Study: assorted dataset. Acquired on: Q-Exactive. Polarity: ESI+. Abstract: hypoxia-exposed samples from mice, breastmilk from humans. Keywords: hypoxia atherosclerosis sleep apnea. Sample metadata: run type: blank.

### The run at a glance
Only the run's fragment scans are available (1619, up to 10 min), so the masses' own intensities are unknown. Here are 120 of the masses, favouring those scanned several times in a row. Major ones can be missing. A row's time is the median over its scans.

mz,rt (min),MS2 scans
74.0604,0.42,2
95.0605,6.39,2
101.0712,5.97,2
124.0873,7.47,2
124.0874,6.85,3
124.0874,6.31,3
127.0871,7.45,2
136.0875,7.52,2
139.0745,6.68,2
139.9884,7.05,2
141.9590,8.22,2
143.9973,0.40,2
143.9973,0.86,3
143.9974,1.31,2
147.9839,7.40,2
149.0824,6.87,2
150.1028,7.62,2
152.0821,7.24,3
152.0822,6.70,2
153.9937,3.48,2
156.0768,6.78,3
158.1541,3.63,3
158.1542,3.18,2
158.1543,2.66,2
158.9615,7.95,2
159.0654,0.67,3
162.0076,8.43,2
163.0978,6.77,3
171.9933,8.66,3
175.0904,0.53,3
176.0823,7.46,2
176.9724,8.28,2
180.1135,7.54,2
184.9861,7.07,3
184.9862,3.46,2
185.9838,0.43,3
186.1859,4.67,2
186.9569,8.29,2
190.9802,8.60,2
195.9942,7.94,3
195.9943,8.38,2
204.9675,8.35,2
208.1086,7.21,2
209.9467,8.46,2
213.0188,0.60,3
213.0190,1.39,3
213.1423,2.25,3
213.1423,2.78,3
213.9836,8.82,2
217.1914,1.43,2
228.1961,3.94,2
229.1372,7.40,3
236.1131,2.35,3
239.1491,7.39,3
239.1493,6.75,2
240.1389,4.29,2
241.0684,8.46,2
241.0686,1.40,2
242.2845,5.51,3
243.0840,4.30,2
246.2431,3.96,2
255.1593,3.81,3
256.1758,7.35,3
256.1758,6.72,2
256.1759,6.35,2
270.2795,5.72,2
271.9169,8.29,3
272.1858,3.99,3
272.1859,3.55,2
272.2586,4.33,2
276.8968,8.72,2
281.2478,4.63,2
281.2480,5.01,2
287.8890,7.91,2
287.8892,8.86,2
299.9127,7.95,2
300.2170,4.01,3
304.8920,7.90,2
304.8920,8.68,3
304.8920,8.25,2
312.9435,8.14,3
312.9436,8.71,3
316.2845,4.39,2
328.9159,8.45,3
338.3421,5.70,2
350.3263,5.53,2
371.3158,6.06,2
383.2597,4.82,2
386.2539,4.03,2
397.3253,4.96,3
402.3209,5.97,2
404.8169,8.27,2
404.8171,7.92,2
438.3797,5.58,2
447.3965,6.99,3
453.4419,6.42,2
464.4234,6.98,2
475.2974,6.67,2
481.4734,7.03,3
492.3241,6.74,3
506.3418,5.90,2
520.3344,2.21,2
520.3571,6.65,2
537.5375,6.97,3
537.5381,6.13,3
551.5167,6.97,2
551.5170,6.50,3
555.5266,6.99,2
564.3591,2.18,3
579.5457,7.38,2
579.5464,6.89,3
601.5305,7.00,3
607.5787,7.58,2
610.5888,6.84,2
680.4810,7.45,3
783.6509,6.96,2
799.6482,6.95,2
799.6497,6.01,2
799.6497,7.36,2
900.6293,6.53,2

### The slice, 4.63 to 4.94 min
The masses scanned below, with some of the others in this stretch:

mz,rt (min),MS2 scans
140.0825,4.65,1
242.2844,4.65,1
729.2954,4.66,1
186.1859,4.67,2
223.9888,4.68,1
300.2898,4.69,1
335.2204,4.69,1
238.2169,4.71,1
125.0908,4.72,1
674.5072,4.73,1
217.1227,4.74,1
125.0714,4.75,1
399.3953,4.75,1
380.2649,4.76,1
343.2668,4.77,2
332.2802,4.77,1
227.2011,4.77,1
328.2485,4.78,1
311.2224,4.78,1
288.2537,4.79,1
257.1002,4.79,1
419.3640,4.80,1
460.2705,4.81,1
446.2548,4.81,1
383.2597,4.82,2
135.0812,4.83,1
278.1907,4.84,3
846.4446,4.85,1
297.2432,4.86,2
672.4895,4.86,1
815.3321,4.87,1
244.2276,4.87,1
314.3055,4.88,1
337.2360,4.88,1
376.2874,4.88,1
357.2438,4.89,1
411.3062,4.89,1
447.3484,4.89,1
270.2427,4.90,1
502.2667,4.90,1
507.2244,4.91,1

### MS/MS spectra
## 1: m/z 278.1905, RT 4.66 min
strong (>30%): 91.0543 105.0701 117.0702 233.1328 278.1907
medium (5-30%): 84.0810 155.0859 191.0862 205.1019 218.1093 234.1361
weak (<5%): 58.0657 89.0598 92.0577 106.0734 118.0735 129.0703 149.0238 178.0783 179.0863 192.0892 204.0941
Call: The ion is C20H24N+. Likely class: Dibenzocycloheptenes.
Peak assignments: 58.0657 C3H8N+; 84.0810 C5H10N+; 91.0543 C7H7+; 105.0701 C8H9+; 117.0702 C9H9+; 129.0703 C10H9+; 155.0859 C12H11+; 179.0863 C14H11+ loss of C6H13N; 191.0862 C15H11+ loss of C5H13N; 205.1019 C16H13+ loss of C4H11N; 218.1093 C17H14+•; 233.1328 C18H17+ loss of C2H7N; 278.1907 C20H24N+ precursor

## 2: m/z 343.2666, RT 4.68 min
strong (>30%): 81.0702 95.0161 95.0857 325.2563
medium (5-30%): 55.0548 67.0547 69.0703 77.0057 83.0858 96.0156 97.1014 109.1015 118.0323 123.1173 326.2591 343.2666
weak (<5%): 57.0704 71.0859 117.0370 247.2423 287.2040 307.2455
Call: Best ion formula, uncertain: C20H39O2S+.
Peak assignments: 55.0548 C4H7+; 57.0704 C4H9+; 67.0547 C5H7+; 69.0703 C5H9+; 77.0057 C2H5OS+; 81.0702 C6H9+; 83.0858 C6H11+; 95.0161 C2H7O2S+; 95.0857 C7H11+; 97.1014 C7H13+; 109.1015 C8H13+; 117.0370 C5H9OS+; 123.1173 C9H15+; 307.2455 C20H35S+ loss of 2 H2O; 325.2563 C20H37OS+ loss of H2O; 343.2666 C20H39O2S+ precursor

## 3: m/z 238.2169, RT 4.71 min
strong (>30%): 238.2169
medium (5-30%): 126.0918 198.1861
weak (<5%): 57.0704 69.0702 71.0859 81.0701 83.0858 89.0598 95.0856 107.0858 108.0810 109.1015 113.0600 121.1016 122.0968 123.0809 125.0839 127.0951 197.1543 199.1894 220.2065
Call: Likely formula C15H27NO ([M+H]+, ion C15H28NO+).
Peak assignments: 57.0704 C4H9+; 69.0702 C5H9+; 71.0859 C5H11+; 81.0701 C6H9+; 83.0858 C6H11+; 95.0856 C7H11+; 107.0858 C8H11+; 108.0810 C7H10N+; 109.1015 C8H13+; 121.1016 C9H13+; 122.0968 C8H12N+; 123.0809 C8H11O+; 126.0918 C7H12NO+; 198.1861 C12H24NO+ loss of C3H4; 220.2065 C15H26N+ loss of H2O; 238.2169 C15H28NO+ precursor

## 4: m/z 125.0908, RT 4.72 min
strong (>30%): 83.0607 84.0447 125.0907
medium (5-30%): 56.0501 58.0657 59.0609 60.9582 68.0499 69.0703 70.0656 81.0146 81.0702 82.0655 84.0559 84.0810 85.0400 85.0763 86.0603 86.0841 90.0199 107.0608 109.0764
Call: No confident match or formula.

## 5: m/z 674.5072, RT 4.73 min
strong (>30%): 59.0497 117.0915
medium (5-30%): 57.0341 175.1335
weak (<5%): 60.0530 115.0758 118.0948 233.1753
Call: C33H68O12, seen as [M+NH4]+; assigned to PPG (11), CC(O)COC(C)COC(C)COC(C)COC(C)COC(C)COC(C)COC(C)COC(C)COC(C)COC(C)CO. Likely class: Organooxygen compounds.
Candidates for C33H68O12 [M+NH4]+, with the chance of each: 0.94 PPG (11), CC(O)COC(C)COC(C)COC(C)COC(C)COC(C)COC(C)COC(C)COC(C)COC(C)COC(C)CO; 0.06 none of these
Peak assignments: 57.0341 C3H5O+; 59.0497 C3H7O+; 117.0915 C6H13O2+; 175.1335 C9H19O3+

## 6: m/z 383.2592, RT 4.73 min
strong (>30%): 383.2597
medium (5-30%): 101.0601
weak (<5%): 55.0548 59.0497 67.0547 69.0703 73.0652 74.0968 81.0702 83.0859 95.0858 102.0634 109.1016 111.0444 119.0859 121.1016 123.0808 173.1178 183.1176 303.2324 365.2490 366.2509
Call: The ion is C25H35O3+.
Peak assignments: 55.0548 C4H7+; 59.0497 C3H7O+; 67.0547 C5H7+; 69.0703 C5H9+; 73.0652 C4H9O+; 81.0702 C6H9+; 83.0859 C6H11+; 95.0858 C7H11+; 101.0601 C5H9O2+; 109.1016 C8H13+; 111.0444 C6H7O2+; 119.0859 C9H11+; 121.1016 C9H13+; 123.0808 C8H11O+; 173.1178 C9H17O3+; 183.1176 C14H15+; 303.2324 C20H31O2+ loss of C5H4O; 365.2490 C25H33O2+ loss of H2O; 383.2597 C25H35O3+ precursor

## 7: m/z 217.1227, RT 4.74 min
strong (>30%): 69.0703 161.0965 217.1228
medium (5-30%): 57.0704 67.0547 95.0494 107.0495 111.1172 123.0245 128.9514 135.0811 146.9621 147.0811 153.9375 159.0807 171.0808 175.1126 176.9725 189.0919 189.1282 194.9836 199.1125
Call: The ion is C14H17O2+.
Peak assignments: 57.0704 C4H9+; 67.0547 C5H7+; 69.0703 C5H9+; 95.0494 C6H7O+; 107.0495 C7H7O+; 135.0811 C9H11O+ loss of C5H6O; 147.0811 C10H11O+ loss of C4H6O; 159.0807 C11H11O+ loss of C3H6O; 161.0965 C11H13O+ loss of C3H4O; 171.0808 C12H11O+ loss of C2H6O; 175.1126 C12H15O+ loss of C2H2O; 189.0919 C12H13O2+ loss of C2H4; 189.1282 C13H17O+ loss of CO; 199.1125 C14H15O+ loss of H2O; 217.1228 C14H17O2+ precursor

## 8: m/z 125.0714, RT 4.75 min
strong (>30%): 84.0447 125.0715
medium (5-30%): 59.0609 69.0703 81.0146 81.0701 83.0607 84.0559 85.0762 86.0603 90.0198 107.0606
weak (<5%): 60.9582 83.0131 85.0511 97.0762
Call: The ion is C6H9N2O+.
Peak assignments: 59.0609 C2H7N2+ loss of C4H2O; 69.0703 C5H9+ loss of CN2O; 83.0607 C4H7N2+ loss of C2H2O; 84.0447 C4H6NO+ loss of C2H3N; 86.0603 C4H8NO+ loss of C2HN; 97.0762 C5H9N2+ loss of CO; 107.0606 C6H7N2+ loss of H2O; 125.0715 C6H9N2O+ precursor

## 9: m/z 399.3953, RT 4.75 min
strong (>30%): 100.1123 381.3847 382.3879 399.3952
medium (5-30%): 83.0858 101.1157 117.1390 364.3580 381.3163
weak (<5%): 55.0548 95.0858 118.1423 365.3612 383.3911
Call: Likely formula C24H50N2O2 ([M+H]+, ion C24H51N2O2+).
Peak assignments: 83.0858 C6H11+; 100.1123 C6H14N+; 117.1390 C6H17N2+; 364.3580 C24H46NO+ loss of H2O + NH3; 381.3847 C24H49N2O+ loss of H2O; 399.3952 C24H51N2O2+ precursor

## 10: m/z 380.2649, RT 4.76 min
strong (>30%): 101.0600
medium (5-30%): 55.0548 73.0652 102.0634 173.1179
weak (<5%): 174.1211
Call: Best ion formula, uncertain: C18H38NO7+.
Peak assignments: 55.0548 C4H7+; 73.0652 C4H9O+; 101.0600 C5H9O2+; 173.1179 C9H17O3+

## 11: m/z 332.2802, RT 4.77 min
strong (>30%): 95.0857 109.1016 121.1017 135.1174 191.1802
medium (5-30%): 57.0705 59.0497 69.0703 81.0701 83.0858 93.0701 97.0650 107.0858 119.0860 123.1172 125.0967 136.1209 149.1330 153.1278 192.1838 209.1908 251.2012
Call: Likely formula C18H34O4 ([M+NH4]+, ion C18H38NO4+).
Candidates for C18H34O4 [M+NH4]+, with the chance of each: 0.29 CC(C)CC(C)(C#CC(C)(CC(C)C)OCCO)OCCO; 0.71 none of these
Peak assignments: 57.0705 C4H9+; 59.0497 C3H7O+; 69.0703 C5H9+; 81.0701 C6H9+; 83.0858 C6H11+; 93.0701 C7H9+; 95.0857 C7H11+; 97.0650 C6H9O+; 107.0858 C8H11+; 109.1016 C8H13+; 119.0860 C9H11+; 121.1017 C9H13+; 123.1172 C9H15+; 125.0967 C8H13O+; 135.1174 C10H15+; 149.1330 C11H17+; 153.1278 C10H17O+; 251.2012 C16H27O2+

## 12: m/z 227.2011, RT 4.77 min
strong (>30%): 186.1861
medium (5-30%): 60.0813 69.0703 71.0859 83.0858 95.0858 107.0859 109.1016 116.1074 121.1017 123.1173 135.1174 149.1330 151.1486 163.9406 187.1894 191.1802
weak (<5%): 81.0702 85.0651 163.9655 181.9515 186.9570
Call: Likely formula C14H26O2 ([M+H]+, ion C14H27O2+). Some main peaks are unassigned, so the spectrum may be mixed.

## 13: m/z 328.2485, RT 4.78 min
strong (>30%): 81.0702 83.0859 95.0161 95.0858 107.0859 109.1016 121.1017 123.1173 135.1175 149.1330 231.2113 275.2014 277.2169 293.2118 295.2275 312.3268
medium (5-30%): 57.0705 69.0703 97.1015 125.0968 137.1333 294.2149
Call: Best ion formula, uncertain: C18H34NO4+.
Peak assignments: 57.0705 C4H9+; 69.0703 C5H9+; 81.0702 C6H9+; 83.0859 C6H11+; 95.0858 C7H11+; 97.1015 C7H13+; 107.0859 C8H11+; 109.1016 C8H13+; 121.1017 C9H13+; 123.1173 C9H15+; 125.0968 C8H13O+; 135.1175 C10H15+; 137.1333 C10H17+; 149.1330 C11H17+; 231.2113 C17H27+; 275.2014 C18H27O2+ loss of 2 H2O + NH3; 293.2118 C18H29O3+ loss of H2O + NH3

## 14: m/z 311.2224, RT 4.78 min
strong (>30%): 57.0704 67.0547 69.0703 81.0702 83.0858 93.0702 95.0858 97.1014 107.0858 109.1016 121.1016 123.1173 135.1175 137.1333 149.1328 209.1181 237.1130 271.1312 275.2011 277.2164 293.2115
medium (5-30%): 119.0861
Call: The ion is C18H31O4+.
Peak assignments: 57.0704 C4H9+; 67.0547 C5H7+; 69.0703 C5H9+; 81.0702 C6H9+; 83.0858 C6H11+; 93.0702 C7H9+; 95.0858 C7H11+; 97.1014 C7H13+; 107.0858 C8H11+; 109.1016 C8H13+; 119.0861 C9H11+; 121.1016 C9H13+; 123.1173 C9H15+; 135.1175 C10H15+; 137.1333 C10H17+; 149.1328 C11H17+; 209.1181 C12H17O3+; 275.2011 C18H27O2+ loss of 2 H2O; 293.2115 C18H29O3+ loss of H2O

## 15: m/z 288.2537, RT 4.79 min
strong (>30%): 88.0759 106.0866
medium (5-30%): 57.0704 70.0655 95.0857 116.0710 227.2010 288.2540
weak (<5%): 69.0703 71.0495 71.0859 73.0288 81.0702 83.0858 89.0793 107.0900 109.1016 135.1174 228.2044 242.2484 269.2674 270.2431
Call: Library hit: Lauryl diethanolamide; C16H33NO3; [M+H]+; C(CCCCCCCCCC)C(=O)N(CCO)CCO. The spectrum does not place double bonds or branches.
Peak assignments: 57.0704 C4H9+; 70.0655 C4H8N+; 71.0859 C5H11+; 81.0702 C6H9+; 83.0858 C6H11+; 88.0759 C4H10NO+; 95.0857 C7H11+; 106.0866 C4H12NO2+; 109.1016 C8H13+; 227.2010 C14H27O2+ loss of C2H7NO; 270.2431 C16H32NO2+ loss of H2O; 288.2540 C16H34NO3+ precursor

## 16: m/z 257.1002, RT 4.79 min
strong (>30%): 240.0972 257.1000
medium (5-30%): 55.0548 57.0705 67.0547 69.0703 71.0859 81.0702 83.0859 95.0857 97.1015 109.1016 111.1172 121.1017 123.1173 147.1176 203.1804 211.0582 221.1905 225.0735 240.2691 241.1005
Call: Low-mass fragments fit 97.1015 C7H13+, 95.0857 C7H11+, 83.0859 C6H11+, 81.0702 C6H9+, 71.0859 C5H11+, 69.0703 C5H9+, 67.0547 C5H7+, 57.0705 C4H9+, 55.0548 C4H7+. Tentative formulas, best first: C16H17OS+ 0.44.

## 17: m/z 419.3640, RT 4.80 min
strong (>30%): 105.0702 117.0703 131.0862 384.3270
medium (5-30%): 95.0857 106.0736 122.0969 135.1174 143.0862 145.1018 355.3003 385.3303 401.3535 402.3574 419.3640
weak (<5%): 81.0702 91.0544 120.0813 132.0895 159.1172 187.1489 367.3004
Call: Likely formula C26H46N2O2 ([M+H]+, ion C26H47N2O2+).
Peak assignments: 81.0702 C6H9+; 91.0544 C7H7+; 95.0857 C7H11+; 105.0702 C8H9+; 117.0703 C9H9+; 120.0813 C8H10N+; 122.0969 C8H12N+; 131.0862 C10H11+; 135.1174 C10H15+; 143.0862 C11H11+; 145.1018 C11H13+; 159.1172 C12H15+; 187.1489 C14H19+; 355.3003 C25H39O+; 384.3270 C26H42NO+ loss of H2O + NH3; 401.3535 C26H45N2O+ loss of H2O; 419.3640 C26H47N2O2+ precursor

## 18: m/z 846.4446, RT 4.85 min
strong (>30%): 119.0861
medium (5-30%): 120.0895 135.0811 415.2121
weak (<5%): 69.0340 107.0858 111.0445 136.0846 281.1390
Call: Low-mass fragments fit 135.0811 C9H11O+, 119.0861 C9H11+.

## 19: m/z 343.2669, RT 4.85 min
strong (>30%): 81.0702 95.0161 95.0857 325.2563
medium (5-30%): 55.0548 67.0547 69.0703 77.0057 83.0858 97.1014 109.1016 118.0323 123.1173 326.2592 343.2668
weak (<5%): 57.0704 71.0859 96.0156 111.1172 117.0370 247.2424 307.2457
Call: Best ion formula, uncertain: C20H39O2S+.
Peak assignments: 55.0548 C4H7+; 57.0704 C4H9+; 67.0547 C5H7+; 69.0703 C5H9+; 77.0057 C2H5OS+; 81.0702 C6H9+; 83.0858 C6H11+; 95.0161 C2H7O2S+; 95.0857 C7H11+; 97.1014 C7H13+; 109.1016 C8H13+; 117.0370 C5H9OS+; 123.1173 C9H15+; 325.2563 C20H37OS+ loss of H2O; 343.2668 C20H39O2S+ precursor

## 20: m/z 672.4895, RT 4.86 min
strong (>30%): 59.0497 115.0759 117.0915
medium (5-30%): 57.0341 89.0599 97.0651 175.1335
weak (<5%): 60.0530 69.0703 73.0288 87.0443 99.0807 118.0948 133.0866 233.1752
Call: Likely formula C33H66O12 ([M+NH4]+, ion C33H70NO12+).
Candidates, with the chance of each: 0.11 CC(O)COC(C)COC(C)COC(C)COC(C)COC(C)COC(C)COC(C)COC(C)COC(C)COCC1CO1 as [M+NH4]+ (in silico); 0.04 CC(O)COC(C)COC(C)COCCN(CCOCC(C)OCC(C)OCC(C)O)CCOC(C)COC(C)COC(C)CO as [M+H]+; 0.85 none of these
Peak assignments: 57.0341 C3H5O+; 59.0497 C3H7O+; 89.0599 C4H9O2+; 97.0651 C6H9O+; 115.0759 C6H11O2+; 117.0915 C6H13O2+; 175.1335 C9H19O3+

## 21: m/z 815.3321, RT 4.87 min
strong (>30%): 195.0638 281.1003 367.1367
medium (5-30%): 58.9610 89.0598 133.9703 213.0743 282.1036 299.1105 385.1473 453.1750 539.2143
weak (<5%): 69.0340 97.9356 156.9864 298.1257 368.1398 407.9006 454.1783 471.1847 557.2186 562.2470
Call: [M+Na]+ of C36H56O19, probably CC(O)CC(=O)OC(C)CC(=O)OC(C)CC(=O)OC(C)CC(=O)OC(C)CC(=O)OC(C)CC(=O)OC(C)CC(=O)OC(C)CC(=O)OC(C)CC(=O)O.
Candidates for C36H56O19 [M+Na]+, with the chance of each: 0.77 CC(O)CC(=O)OC(C)CC(=O)OC(C)CC(=O)OC(C)CC(=O)OC(C)CC(=O)OC(C)CC(=O)OC(C)CC(=O)OC(C)CC(=O)OC(C)CC(=O)O; 0.23 none of these
Peak assignments: 89.0598 C4H9O2+; 195.0638 C8H12NaO4+; 213.0743 C8H14NaO5+; 281.1003 C12H18NaO6+; 299.1105 C12H20NaO7+; 367.1367 C16H24NaO8+; 385.1473 C16H26NaO9+

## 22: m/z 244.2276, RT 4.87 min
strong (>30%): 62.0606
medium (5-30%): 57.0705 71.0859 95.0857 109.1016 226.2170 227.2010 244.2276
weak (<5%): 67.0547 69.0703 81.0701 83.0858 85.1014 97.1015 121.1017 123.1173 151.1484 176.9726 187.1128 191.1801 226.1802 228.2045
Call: Putatively N-lauroylethanolamine (C14H29NO2, [M+H]+): CCCCCCCCCCCC(=O)NCCO Chain isomers are possible.
Peak assignments: 57.0705 C4H9+; 62.0606 C2H8NO+; 67.0547 C5H7+; 69.0703 C5H9+; 71.0859 C5H11+; 81.0701 C6H9+; 83.0858 C6H11+; 85.1014 C6H13+; 95.0857 C7H11+; 97.1015 C7H13+; 109.1016 C8H13+; 123.1173 C9H15+; 226.2170 C14H28NO+ loss of H2O; 227.2010 C14H27O2+ loss of NH3; 244.2276 C14H30NO2+ precursor

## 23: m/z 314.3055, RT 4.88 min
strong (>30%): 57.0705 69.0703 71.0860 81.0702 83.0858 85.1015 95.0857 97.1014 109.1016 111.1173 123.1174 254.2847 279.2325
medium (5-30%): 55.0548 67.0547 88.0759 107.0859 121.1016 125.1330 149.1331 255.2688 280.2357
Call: The ion is C19H40NO2+.
Peak assignments: 55.0548 C4H7+; 57.0705 C4H9+; 67.0547 C5H7+; 69.0703 C5H9+; 71.0860 C5H11+; 81.0702 C6H9+; 83.0858 C6H11+; 85.1015 C6H13+; 95.0857 C7H11+; 97.1014 C7H13+; 107.0859 C8H11+; 109.1016 C8H13+; 111.1173 C8H15+; 121.1016 C9H13+; 123.1174 C9H15+; 125.1330 C9H17+; 149.1331 C11H17+; 254.2847 C17H36N+ loss of C2H4O2; 255.2688 C17H35O+ loss of C2H5NO

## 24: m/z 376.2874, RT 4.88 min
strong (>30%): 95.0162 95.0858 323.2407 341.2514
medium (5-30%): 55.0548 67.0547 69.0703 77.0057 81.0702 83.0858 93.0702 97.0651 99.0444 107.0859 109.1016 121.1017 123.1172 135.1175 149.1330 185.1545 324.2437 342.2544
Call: Mass differences fit H2O + NH3 to 341.2514. Low-mass fragments fit 149.1330 C11H17+, 135.1175 C10H15+, 123.1172 C9H15+, 121.1017 C9H13+, 109.1016 C8H13+, 107.0859 C8H11+, 97.0651 C6H9O+, 95.0858 C7H11+, 93.0702 C7H9+, 83.0858 C6H11+, 81.0702 C6H9+, 69.0703 C5H9+, 67.0547 C5H7+, 55.0548 C4H7+. Tentative formulas, best first: C20H42NO3S+ 0.17.

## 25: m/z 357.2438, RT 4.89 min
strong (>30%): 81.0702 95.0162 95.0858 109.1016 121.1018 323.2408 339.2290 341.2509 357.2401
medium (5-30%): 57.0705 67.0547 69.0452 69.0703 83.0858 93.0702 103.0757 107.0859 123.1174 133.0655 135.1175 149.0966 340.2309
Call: Low-mass fragments fit 149.0966 C10H13O+, 135.1175 C10H15+, 123.1174 C9H15+, 121.1018 C9H13+, 109.1016 C8H13+, 107.0859 C8H11+, 103.0757 C5H11O2+, 95.0858 C7H11+, 93.0702 C7H9+, 83.0858 C6H11+, 81.0702 C6H9+, 69.0703 C5H9+, 69.0452 C3H5N2+, 67.0547 C5H7+, 57.0705 C4H9+.

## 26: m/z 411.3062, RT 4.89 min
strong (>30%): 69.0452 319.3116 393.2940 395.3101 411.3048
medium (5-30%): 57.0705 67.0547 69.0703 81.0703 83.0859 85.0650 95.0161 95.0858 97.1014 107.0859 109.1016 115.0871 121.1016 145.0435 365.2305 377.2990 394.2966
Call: Tentative formulas, best first: C23H43N2O2S+ 0.51. The first would be C23H42N2O2S as [M+H]+. Under C23H43N2O2S+: assigned product ions: 393.2940 C23H41N2OS+, 319.3116 C21H39N2+, 145.0435 C5H9N2OS+, 121.1016 C9H13+, 115.0871 C5H11N2O+, 109.1016 C8H13+, 107.0859 C8H11+, 97.1014 C7H13+, 95.0858 C7H11+, 95.0161 C2H7O2S+, 85.0650 C5H9O+, 83.0859 C6H11+, 81.0703 C6H9+, 69.0703 C5H9+, 69.0452 C3H5N2+, 67.0547 C5H7+, 57.0705 C4H9+.

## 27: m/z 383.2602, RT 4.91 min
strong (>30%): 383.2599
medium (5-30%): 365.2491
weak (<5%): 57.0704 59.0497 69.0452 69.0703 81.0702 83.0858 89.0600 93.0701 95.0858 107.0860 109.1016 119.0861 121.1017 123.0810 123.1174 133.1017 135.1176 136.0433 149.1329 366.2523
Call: Best ion formula, uncertain: C25H35O3+.
Peak assignments: 57.0704 C4H9+; 59.0497 C3H7O+; 69.0703 C5H9+; 81.0702 C6H9+; 83.0858 C6H11+; 93.0701 C7H9+; 95.0858 C7H11+; 107.0860 C8H11+; 109.1016 C8H13+; 119.0861 C9H11+; 121.1017 C9H13+; 123.0810 C8H11O+; 123.1174 C9H15+; 133.1017 C10H13+; 135.1176 C10H15+; 149.1329 C11H17+; 365.2491 C25H33O2+ loss of H2O; 383.2599 C25H35O3+ precursor

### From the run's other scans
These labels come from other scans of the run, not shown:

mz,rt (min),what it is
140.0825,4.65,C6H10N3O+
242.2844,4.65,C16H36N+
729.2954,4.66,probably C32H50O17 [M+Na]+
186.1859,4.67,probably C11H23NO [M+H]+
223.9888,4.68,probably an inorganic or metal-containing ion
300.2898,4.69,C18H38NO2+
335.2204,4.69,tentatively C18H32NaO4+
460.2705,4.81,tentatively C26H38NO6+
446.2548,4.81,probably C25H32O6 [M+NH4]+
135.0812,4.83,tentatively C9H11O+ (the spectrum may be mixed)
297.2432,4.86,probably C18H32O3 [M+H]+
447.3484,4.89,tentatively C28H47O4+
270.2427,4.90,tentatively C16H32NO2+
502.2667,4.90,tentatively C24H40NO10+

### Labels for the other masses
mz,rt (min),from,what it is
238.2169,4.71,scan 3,probably C15H27NO [M+H]+
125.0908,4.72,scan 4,unlabelled
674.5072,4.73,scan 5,"PPG (11), C33H68O12 [M+NH4]+, usually a lab contaminant"
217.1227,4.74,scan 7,C14H17O2+
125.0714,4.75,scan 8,C6H9N2O+
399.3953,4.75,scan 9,probably C24H50N2O2 [M+H]+
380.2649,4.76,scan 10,tentatively C18H38NO7+
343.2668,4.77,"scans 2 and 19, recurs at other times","tentatively C20H39O2S+ (perhaps background, or a peak's tail)"
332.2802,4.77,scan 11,probably C18H34O4 [M+NH4]+
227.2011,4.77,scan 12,probably C14H26O2 [M+H]+ (the spectrum may be mixed)
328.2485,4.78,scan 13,tentatively C18H34NO4+
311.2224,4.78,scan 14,C18H31O4+
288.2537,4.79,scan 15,"putatively Lauryl diethanolamide or an isomer, C16H33NO3 [M+H]+, usually a lab contaminant"
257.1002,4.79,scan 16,unlabelled
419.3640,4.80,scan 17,probably C26H46N2O2 [M+H]+
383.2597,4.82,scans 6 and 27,C25H35O3+
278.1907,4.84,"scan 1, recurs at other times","C20H24N+ (perhaps background, or a peak's tail)"
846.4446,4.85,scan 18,unlabelled
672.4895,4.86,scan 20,probably C33H66O12 [M+NH4]+
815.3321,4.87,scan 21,"likely CC(O)CC(=O)OC(C)CC(=O)OC(C)CC(=O)OC(C)CC(=O)OC(C)CC(=O)OC(C)CC(=O)OC(C)CC(=O)OC(C)CC(=O)OC(C)CC(=O)O, C36H56O19 [M+Na]+, usually a lab contaminant"
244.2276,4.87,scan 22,"putatively N-lauroylethanolamine or an isomer, C14H29NO2 [M+H]+"
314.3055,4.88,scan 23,C19H40NO2+
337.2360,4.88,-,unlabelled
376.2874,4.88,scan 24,unlabelled
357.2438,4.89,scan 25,unlabelled
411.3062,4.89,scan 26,unlabelled
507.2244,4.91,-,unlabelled